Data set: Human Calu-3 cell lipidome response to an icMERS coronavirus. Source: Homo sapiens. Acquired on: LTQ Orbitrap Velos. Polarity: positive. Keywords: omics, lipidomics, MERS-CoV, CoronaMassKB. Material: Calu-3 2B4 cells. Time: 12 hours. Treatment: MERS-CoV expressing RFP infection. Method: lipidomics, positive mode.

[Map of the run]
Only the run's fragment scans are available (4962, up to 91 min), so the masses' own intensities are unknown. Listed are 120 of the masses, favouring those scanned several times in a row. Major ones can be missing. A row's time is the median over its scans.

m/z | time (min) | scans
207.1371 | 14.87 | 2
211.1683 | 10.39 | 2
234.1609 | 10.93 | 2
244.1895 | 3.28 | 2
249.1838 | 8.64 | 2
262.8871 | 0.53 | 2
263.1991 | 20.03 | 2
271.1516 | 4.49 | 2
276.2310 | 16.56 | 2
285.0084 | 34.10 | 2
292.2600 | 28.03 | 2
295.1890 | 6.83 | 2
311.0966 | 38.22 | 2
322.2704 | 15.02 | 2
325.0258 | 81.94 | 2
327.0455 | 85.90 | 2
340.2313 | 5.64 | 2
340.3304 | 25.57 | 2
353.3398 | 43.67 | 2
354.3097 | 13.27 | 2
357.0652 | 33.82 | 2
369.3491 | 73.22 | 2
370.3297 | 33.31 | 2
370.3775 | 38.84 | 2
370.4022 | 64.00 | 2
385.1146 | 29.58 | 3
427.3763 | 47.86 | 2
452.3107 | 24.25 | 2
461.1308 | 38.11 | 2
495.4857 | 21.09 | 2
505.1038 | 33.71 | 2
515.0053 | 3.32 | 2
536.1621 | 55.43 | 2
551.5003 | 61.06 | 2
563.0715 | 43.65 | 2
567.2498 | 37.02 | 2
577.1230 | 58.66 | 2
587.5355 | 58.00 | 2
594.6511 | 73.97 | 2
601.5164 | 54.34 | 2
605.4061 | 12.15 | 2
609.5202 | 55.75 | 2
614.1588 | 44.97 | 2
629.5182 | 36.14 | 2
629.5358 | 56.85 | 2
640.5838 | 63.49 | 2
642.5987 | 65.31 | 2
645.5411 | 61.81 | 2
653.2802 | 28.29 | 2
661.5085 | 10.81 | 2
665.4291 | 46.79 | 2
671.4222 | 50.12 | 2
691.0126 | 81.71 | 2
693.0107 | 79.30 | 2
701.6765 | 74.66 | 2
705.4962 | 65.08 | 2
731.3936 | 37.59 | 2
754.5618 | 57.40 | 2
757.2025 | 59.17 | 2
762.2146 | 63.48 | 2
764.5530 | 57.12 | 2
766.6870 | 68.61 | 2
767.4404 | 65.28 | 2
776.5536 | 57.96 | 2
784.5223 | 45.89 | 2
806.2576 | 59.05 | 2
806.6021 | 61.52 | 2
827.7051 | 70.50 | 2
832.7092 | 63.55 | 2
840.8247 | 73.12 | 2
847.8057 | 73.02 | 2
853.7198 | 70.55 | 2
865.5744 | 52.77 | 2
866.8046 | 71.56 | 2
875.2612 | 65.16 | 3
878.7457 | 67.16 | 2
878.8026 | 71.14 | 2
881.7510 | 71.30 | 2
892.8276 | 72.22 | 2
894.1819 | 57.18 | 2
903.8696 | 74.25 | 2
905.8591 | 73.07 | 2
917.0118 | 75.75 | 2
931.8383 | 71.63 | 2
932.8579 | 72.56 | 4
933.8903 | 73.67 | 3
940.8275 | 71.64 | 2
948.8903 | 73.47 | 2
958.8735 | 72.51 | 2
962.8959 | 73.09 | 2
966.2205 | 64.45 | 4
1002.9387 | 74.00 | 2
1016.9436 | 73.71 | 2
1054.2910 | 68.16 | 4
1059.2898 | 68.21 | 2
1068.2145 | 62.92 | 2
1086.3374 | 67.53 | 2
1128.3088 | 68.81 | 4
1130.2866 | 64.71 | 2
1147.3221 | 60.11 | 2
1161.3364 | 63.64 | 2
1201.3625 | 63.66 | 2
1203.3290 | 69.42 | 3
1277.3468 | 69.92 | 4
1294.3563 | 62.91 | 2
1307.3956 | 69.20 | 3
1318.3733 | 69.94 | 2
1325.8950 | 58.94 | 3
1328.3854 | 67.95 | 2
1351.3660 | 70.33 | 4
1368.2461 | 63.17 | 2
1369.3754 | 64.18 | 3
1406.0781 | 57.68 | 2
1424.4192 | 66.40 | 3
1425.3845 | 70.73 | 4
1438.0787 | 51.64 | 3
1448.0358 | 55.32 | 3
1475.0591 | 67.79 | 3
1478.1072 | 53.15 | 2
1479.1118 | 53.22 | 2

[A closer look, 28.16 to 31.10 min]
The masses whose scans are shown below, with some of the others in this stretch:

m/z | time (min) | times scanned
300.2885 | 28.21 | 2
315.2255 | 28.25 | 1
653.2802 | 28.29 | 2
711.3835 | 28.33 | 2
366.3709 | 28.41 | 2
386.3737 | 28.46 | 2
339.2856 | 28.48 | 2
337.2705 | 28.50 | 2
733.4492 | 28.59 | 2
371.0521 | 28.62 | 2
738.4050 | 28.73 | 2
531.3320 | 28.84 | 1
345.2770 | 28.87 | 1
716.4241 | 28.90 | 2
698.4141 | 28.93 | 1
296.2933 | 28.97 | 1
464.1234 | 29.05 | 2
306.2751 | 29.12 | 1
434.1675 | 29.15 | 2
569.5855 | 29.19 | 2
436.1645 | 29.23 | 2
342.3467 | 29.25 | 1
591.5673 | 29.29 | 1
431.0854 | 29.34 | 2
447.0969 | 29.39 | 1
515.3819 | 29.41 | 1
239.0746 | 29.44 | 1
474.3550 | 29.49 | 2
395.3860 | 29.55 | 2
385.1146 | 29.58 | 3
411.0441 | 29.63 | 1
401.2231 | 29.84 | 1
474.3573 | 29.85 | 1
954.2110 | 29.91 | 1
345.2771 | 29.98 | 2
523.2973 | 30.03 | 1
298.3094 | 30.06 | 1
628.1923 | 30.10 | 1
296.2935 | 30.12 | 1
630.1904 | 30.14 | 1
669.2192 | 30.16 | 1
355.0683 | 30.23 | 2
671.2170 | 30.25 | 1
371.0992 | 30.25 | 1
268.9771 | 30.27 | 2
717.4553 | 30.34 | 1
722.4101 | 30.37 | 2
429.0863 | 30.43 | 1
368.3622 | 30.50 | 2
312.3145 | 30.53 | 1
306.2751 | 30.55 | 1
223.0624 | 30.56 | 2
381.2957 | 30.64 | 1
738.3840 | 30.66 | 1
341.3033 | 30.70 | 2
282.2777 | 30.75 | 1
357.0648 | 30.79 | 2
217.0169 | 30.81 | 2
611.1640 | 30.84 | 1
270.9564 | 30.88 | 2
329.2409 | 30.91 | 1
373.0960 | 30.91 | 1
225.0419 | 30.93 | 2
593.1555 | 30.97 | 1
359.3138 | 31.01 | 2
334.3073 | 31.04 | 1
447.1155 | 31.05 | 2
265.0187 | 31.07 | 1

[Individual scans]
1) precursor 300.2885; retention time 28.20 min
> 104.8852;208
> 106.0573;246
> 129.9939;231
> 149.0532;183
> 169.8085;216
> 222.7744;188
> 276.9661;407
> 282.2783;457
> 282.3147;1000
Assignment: Ion C18H38NO2+, likely [M+H]+ of C18H37NO2; structure open.

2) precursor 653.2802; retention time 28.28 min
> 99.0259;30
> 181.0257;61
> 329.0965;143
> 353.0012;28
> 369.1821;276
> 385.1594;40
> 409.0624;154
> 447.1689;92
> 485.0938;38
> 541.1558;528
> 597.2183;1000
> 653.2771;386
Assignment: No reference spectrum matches. Tentative formulas, best first: C36H42N2NaO8+, score 0.13. Losses from the precursor: C4H8 to 597.2183.

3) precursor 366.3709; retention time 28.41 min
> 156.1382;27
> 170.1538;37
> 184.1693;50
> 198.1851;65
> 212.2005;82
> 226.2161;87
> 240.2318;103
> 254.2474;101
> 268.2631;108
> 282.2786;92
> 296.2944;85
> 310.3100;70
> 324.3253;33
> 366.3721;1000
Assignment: Ion C24H48NO+, likely [M+H]+ of C24H47NO; structure open. Confidence 0.98. Likely class: Fatty Acyls.
Assigned peaks:
m/z 156.1382 C9H18NO+
m/z 170.1538 C10H20NO+
m/z 184.1693 C11H22NO+
m/z 198.1851 C12H24NO+
m/z 212.2005 C13H26NO+
m/z 226.2161 C14H28NO+
m/z 240.2318 C15H30NO+
m/z 254.2474 C16H32NO+
m/z 268.2631 C17H34NO+ loss of C7H14
m/z 282.2786 C18H36NO+ loss of C6H12
m/z 296.2944 C19H38NO+ loss of C5H10
m/z 310.3100 C20H40NO+ loss of C4H8
m/z 324.3253 C21H42NO+ loss of C3H6
m/z 366.3721 precursor

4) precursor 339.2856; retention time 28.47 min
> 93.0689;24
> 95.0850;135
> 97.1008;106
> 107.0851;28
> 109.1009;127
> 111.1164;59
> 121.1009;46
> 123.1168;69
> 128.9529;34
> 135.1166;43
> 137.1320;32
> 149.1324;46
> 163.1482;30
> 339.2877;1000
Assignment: Tentative composition C19H40NaO3+. This ion alone may not settle the call. Confidence 0.81.
Assigned peaks:
m/z 93.0689 C7H9+
m/z 95.0850 C7H11+
m/z 97.1008 C7H13+
m/z 107.0851 C8H11+
m/z 109.1009 C8H13+
m/z 111.1164 C8H15+
m/z 121.1009 C9H13+
m/z 123.1168 C9H15+
m/z 135.1166 C10H15+
m/z 137.1320 C10H17+
m/z 149.1324 C11H17+
m/z 163.1482 C12H19+
m/z 339.2877 precursor

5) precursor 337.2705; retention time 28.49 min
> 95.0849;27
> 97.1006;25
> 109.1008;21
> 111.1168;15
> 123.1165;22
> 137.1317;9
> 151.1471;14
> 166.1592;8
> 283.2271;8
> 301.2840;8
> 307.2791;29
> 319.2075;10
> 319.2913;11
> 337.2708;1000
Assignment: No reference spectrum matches. No confident formula. Small ions: 137.1317 C10H17+, 123.1165 C9H15+, 111.1168 C8H15+, 109.1008 C8H13+, 97.1006 C7H13+, 95.0849 C7H11+.

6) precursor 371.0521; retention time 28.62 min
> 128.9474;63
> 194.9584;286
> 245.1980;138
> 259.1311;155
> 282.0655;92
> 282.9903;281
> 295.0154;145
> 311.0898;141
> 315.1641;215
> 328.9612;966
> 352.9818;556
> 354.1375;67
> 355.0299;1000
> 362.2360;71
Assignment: Reads as metal adduct ion. A better scan would help confirm this. Confidence 0.76.

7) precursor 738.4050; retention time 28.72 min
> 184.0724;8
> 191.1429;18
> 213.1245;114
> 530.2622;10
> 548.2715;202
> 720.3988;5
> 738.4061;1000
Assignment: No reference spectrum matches. Tentative formulas, best first: C42H57N3NaO7+, score 0.19.

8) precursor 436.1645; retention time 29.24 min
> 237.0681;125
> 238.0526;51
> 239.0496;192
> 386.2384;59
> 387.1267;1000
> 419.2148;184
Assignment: Tentative composition C24H23FN3O4+.

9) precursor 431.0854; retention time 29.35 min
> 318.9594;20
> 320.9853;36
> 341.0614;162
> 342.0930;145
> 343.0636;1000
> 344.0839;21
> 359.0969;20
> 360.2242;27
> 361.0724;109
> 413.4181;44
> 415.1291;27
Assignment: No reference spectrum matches. Tentative formulas, best first: C18H20N2NaO7S+, score 0.14.

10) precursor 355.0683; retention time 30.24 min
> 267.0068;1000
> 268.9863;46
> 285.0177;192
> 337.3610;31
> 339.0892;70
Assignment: Reads as siloxane background ion. A better scan would help confirm this. Confidence 0.93.

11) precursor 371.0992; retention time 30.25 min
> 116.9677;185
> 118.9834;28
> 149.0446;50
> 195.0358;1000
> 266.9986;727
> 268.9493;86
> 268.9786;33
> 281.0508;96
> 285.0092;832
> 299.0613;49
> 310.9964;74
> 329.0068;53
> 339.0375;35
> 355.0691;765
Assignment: Reads as siloxane background ion. Confidence 0.95.

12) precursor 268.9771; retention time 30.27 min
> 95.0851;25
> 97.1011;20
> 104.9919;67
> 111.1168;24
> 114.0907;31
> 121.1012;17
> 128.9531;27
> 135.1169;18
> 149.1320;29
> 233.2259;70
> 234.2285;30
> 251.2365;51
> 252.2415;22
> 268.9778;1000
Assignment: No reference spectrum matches. No confident formula.

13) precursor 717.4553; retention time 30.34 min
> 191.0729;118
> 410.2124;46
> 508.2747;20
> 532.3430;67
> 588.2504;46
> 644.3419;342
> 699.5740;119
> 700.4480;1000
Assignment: Tentative composition C42H61N4O6+. A better scan would help confirm this. Much of the strong signal is not assigned to this ion.

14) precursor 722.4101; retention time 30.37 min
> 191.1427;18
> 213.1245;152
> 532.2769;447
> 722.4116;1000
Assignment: [M+Na]+ of C42H57N3O6; best candidate, uncertain: Antioxidant TH-1790, Cc1cc(C(C)(C)C)c(O)c(C)c1Cn1c(=O)n(Cc2c(C)cc(C(C)(C)C)c(O)c2C)c(=O)n(Cc2c(C)cc(C(C)(C)C)c(O)c2C)c1=O. Confidence 0.57. Likely class: Benzene and substituted derivatives.
Possible structures for C42H57N3O6 [M+Na]+ (probability):
Antioxidant TH-1790, Cc1cc(C(C)(C)C)c(O)c(C)c1Cn1c(=O)n(Cc2c(C)cc(C(C)(C)C)c(O)c2C)c(=O)n(Cc2c(C)cc(C(C)(C)C)c(O)c2C)c1=O, p=57%
CCc1cc(Cn2c(=O)n(Cc3cc(CC)c(O)c(C(C)(C)C)c3)c(=O)n(Cc3cc(CC)c(O)c(C(C)(C)C)c3)c2=O)cc(C(C)(C)C)c1O, p=4%
CC(C)c1cc(Cn2c(=O)n(Cc3cc(C(C)C)c(O)c(C(C)C)c3)c(=O)n(Cc3cc(C(C)C)c(O)c(C(C)C)c3)c2=O)cc(C(C)C)c1O, p=4%
something else, p=35%
Assigned peaks:
m/z 191.1427 C13H19O+
m/z 213.1245 C13H18NaO+
m/z 532.2769 C29H39N3NaO5+
m/z 722.4116 precursor

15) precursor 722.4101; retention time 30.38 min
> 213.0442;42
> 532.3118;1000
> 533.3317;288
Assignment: [M+Na]+ of C42H57N3O6; best candidate, uncertain: Antioxidant TH-1790, Cc1cc(C(C)(C)C)c(O)c(C)c1Cn1c(=O)n(Cc2c(C)cc(C(C)(C)C)c(O)c2C)c(=O)n(Cc2c(C)cc(C(C)(C)C)c(O)c2C)c1=O. Confidence 0.53. Likely class: Benzene and substituted derivatives. A better scan would help confirm this.
Possible structures for C42H57N3O6 [M+Na]+ (probability):
Antioxidant TH-1790, Cc1cc(C(C)(C)C)c(O)c(C)c1Cn1c(=O)n(Cc2c(C)cc(C(C)(C)C)c(O)c2C)c(=O)n(Cc2c(C)cc(C(C)(C)C)c(O)c2C)c1=O, p=53%
CCc1cc(Cn2c(=O)n(Cc3cc(CC)c(O)c(C(C)(C)C)c3)c(=O)n(Cc3cc(CC)c(O)c(C(C)(C)C)c3)c2=O)cc(C(C)(C)C)c1O, p=3%
CC(C)c1cc(Cn2c(=O)n(Cc3cc(C(C)C)c(O)c(C(C)C)c3)c(=O)n(Cc3cc(C(C)C)c(O)c(C(C)C)c3)c2=O)cc(C(C)C)c1O, p=3%
something else, p=41%
Assigned peaks:
m/z 532.3118 C30H43N3NaO4+

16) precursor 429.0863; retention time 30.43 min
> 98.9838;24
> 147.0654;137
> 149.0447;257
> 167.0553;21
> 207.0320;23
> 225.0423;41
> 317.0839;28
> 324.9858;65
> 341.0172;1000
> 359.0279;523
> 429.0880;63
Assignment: Reads as siloxane background ion. Confidence 0.95.

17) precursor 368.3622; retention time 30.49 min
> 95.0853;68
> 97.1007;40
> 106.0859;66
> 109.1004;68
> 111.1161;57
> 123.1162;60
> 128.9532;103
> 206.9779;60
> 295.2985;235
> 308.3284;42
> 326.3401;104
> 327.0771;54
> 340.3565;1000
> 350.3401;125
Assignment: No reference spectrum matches. Tentative formulas, best first: C22H46N3O+, score 0.24. Small ions: 123.1162 C9H15+, 111.1161 C8H15+, 109.1004 C8H13+, 106.0859 C4H12NO2+, 95.0853 C7H11+.

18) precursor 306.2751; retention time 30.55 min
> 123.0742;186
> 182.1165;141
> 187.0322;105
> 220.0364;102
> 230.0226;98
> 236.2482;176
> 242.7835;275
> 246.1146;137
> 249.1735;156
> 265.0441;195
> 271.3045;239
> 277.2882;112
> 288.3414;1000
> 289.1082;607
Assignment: Tentative composition C18H37NNaO+. This ion alone may not settle the call. Much of the strong signal is not assigned to this ion.

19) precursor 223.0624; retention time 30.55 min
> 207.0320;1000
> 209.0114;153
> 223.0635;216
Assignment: Reads as siloxane background ion. Confidence 0.95.

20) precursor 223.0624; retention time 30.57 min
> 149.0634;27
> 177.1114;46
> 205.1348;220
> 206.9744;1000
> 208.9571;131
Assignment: Reads as siloxane background ion. A better scan would help confirm this. Confidence 0.93.

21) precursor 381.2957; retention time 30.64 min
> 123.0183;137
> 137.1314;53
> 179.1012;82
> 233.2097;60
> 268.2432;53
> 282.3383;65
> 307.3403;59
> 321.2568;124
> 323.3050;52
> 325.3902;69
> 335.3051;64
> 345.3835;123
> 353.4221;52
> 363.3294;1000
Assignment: Tentative composition C21H42NaO4+. This ion alone may not settle the call.

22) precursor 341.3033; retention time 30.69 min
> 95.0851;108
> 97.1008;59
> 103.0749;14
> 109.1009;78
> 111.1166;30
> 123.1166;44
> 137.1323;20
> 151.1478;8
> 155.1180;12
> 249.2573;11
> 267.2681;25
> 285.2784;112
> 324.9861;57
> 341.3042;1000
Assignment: Likely the lipid MG 18:0 (C21H42O4, [M+H-H2O]+). Confidence 0.83.
Assigned peaks:
m/z 95.0851 C7H11+
m/z 97.1008 C7H13+
m/z 103.0749 C5H11O2+
m/z 109.1009 C8H13+
m/z 111.1166 C8H15+
m/z 123.1166 C9H15+
m/z 137.1323 C10H17+
m/z 151.1478 C11H19+
m/z 249.2573 C18H33+ loss of C3H8O3
m/z 267.2681 C18H35O+ loss of C3H6O2
m/z 285.2784 C18H37O2+ loss of C3H4O
m/z 341.3042 precursor

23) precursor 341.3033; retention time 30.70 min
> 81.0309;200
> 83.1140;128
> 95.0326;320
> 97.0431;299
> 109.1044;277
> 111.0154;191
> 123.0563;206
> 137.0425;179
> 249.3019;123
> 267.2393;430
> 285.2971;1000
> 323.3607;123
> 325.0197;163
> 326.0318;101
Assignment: The ion is C21H41O3+. A better scan would help confirm this. Much of the strong signal is not assigned to this ion.

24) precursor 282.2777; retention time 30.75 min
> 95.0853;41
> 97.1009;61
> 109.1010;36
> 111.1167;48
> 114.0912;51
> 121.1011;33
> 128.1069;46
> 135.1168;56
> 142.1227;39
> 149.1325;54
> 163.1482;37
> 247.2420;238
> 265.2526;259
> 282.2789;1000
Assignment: A weak lead: FA 18:1 amide, C18H35NO, [M+H]+. Confidence 0.61.
Assigned peaks:
m/z 95.0853 C7H11+
m/z 97.1009 C7H13+
m/z 109.1010 C8H13+
m/z 111.1167 C8H15+
m/z 114.0912 C6H12NO+
m/z 121.1011 C9H13+
m/z 128.1069 C7H14NO+
m/z 135.1168 C10H15+
m/z 142.1227 C8H16NO+
m/z 149.1325 C11H17+
m/z 247.2420 C18H31+ loss of H2O + NH3
m/z 265.2526 C18H33O+ loss of NH3
m/z 282.2789 precursor

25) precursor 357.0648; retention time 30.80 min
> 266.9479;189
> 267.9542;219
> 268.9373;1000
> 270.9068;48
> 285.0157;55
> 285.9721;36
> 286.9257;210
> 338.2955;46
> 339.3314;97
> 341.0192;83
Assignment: Reads as inorganic or metal-containing ion. Confidence 0.65.

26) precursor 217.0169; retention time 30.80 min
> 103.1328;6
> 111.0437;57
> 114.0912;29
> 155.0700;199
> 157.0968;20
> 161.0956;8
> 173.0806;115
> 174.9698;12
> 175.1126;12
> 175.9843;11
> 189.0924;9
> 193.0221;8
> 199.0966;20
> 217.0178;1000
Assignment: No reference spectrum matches. No confident formula. Small ions: 111.0437 C6H7O2+.

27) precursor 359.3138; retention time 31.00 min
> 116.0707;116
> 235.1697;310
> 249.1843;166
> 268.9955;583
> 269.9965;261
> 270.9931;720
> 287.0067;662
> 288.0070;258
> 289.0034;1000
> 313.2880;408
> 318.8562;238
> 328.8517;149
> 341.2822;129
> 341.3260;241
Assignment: The ion is C21H43O4+. A better scan would help confirm this.

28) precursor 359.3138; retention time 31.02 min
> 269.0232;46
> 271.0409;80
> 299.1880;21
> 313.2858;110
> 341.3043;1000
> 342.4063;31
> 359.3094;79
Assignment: Ion C21H43O4+, likely [M+H]+ of C21H42O4; structure open. Confidence 0.74.
Assigned peaks:
m/z 341.3043 C21H41O3+ loss of H2O

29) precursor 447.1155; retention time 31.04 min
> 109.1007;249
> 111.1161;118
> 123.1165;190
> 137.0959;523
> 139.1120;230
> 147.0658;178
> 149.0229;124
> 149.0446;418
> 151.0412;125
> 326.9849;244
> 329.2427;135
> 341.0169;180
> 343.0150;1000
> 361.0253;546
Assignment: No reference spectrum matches. No confident formula. Small ions: 149.0446 C5H9O5+, 139.1120 C9H15O+, 137.0959 C9H13O+, 123.1165 C9H15+, 111.1161 C8H15+, 109.1007 C8H13+.

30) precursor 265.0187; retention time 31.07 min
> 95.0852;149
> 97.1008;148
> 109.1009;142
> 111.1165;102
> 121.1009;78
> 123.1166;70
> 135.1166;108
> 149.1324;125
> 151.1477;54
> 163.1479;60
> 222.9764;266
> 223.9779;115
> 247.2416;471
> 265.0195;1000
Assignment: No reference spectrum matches. No confident formula.

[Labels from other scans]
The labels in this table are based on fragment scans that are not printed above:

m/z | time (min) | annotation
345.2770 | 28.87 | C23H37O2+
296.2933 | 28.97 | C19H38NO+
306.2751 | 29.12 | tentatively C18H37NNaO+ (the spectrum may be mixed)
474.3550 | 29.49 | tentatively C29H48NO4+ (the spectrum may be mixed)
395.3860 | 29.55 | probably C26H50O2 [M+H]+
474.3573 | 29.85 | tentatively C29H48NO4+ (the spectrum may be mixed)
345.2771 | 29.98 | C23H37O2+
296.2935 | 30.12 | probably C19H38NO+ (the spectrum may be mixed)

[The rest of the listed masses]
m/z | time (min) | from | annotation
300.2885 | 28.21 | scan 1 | probably C18H37NO2 [M+H]+
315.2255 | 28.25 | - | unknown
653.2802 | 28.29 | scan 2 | unknown
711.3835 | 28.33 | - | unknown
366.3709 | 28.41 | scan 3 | probably C24H47NO [M+H]+
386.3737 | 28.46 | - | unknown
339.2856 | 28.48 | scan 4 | tentatively C19H40NaO3+
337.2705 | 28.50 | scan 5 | unknown
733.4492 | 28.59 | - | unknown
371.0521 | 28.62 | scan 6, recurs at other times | probably a metal adduct ion (perhaps background, or a peak's tail)
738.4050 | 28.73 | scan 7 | unknown
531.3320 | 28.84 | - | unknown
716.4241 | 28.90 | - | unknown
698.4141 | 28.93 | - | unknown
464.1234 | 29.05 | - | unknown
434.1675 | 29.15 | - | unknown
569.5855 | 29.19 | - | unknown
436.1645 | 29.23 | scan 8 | tentatively C24H23FN3O4+
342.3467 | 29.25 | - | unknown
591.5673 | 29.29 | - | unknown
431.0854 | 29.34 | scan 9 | unknown
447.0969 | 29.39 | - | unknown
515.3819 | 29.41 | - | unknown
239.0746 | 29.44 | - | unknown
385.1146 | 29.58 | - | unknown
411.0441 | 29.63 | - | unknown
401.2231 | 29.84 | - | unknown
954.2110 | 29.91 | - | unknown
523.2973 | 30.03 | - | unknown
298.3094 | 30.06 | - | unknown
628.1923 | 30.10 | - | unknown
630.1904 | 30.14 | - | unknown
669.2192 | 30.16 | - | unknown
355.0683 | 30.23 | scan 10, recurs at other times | probably a siloxane background ion (perhaps background, or a peak's tail)
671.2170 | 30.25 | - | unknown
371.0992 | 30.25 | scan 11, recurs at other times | probably a siloxane background ion (perhaps background, or a peak's tail)
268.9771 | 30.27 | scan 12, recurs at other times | unknown (perhaps background, or a peak's tail)
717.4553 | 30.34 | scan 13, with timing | probably [M+NH4]+ of the molecule that gives 722.4101 (tentatively Antioxidant TH-1790), usually a lab contaminant
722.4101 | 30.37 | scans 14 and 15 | tentatively Antioxidant TH-1790, C42H57N3O6 [M+Na]+, usually a lab contaminant
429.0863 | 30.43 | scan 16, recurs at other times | probably a siloxane background ion (perhaps background, or a peak's tail)
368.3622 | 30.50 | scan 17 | unknown
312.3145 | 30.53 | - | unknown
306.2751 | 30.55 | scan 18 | tentatively C18H37NNaO+ (the spectrum may be mixed)
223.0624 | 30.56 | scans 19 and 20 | probably a siloxane background ion
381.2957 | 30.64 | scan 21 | tentatively C21H42NaO4+
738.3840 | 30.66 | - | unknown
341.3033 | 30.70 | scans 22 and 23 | likely MG 18:0, C21H42O4 [M+H-H2O]+
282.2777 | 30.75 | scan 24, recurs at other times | tentatively FA 18:1 amide, C18H35NO [M+H]+, usually a lab contaminant (perhaps background, or a peak's tail)
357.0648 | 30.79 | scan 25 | probably an inorganic or metal-containing ion
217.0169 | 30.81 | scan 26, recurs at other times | unknown (perhaps background, or a peak's tail)
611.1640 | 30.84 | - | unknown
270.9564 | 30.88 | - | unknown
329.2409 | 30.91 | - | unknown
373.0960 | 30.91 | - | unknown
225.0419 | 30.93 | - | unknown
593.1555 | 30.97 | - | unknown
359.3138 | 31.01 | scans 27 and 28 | probably C21H42O4 [M+H]+
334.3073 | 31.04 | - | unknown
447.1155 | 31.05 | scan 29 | unknown
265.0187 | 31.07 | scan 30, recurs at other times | unknown (perhaps background, or a peak's tail)

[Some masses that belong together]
- At 30.37 min, 2 masses probably come from one molecule, tentatively Antioxidant TH-1790 (C42H57N3O6), usually a lab contaminant: 722.4101 [M+Na]+ and 717.4553 [M+NH4]+.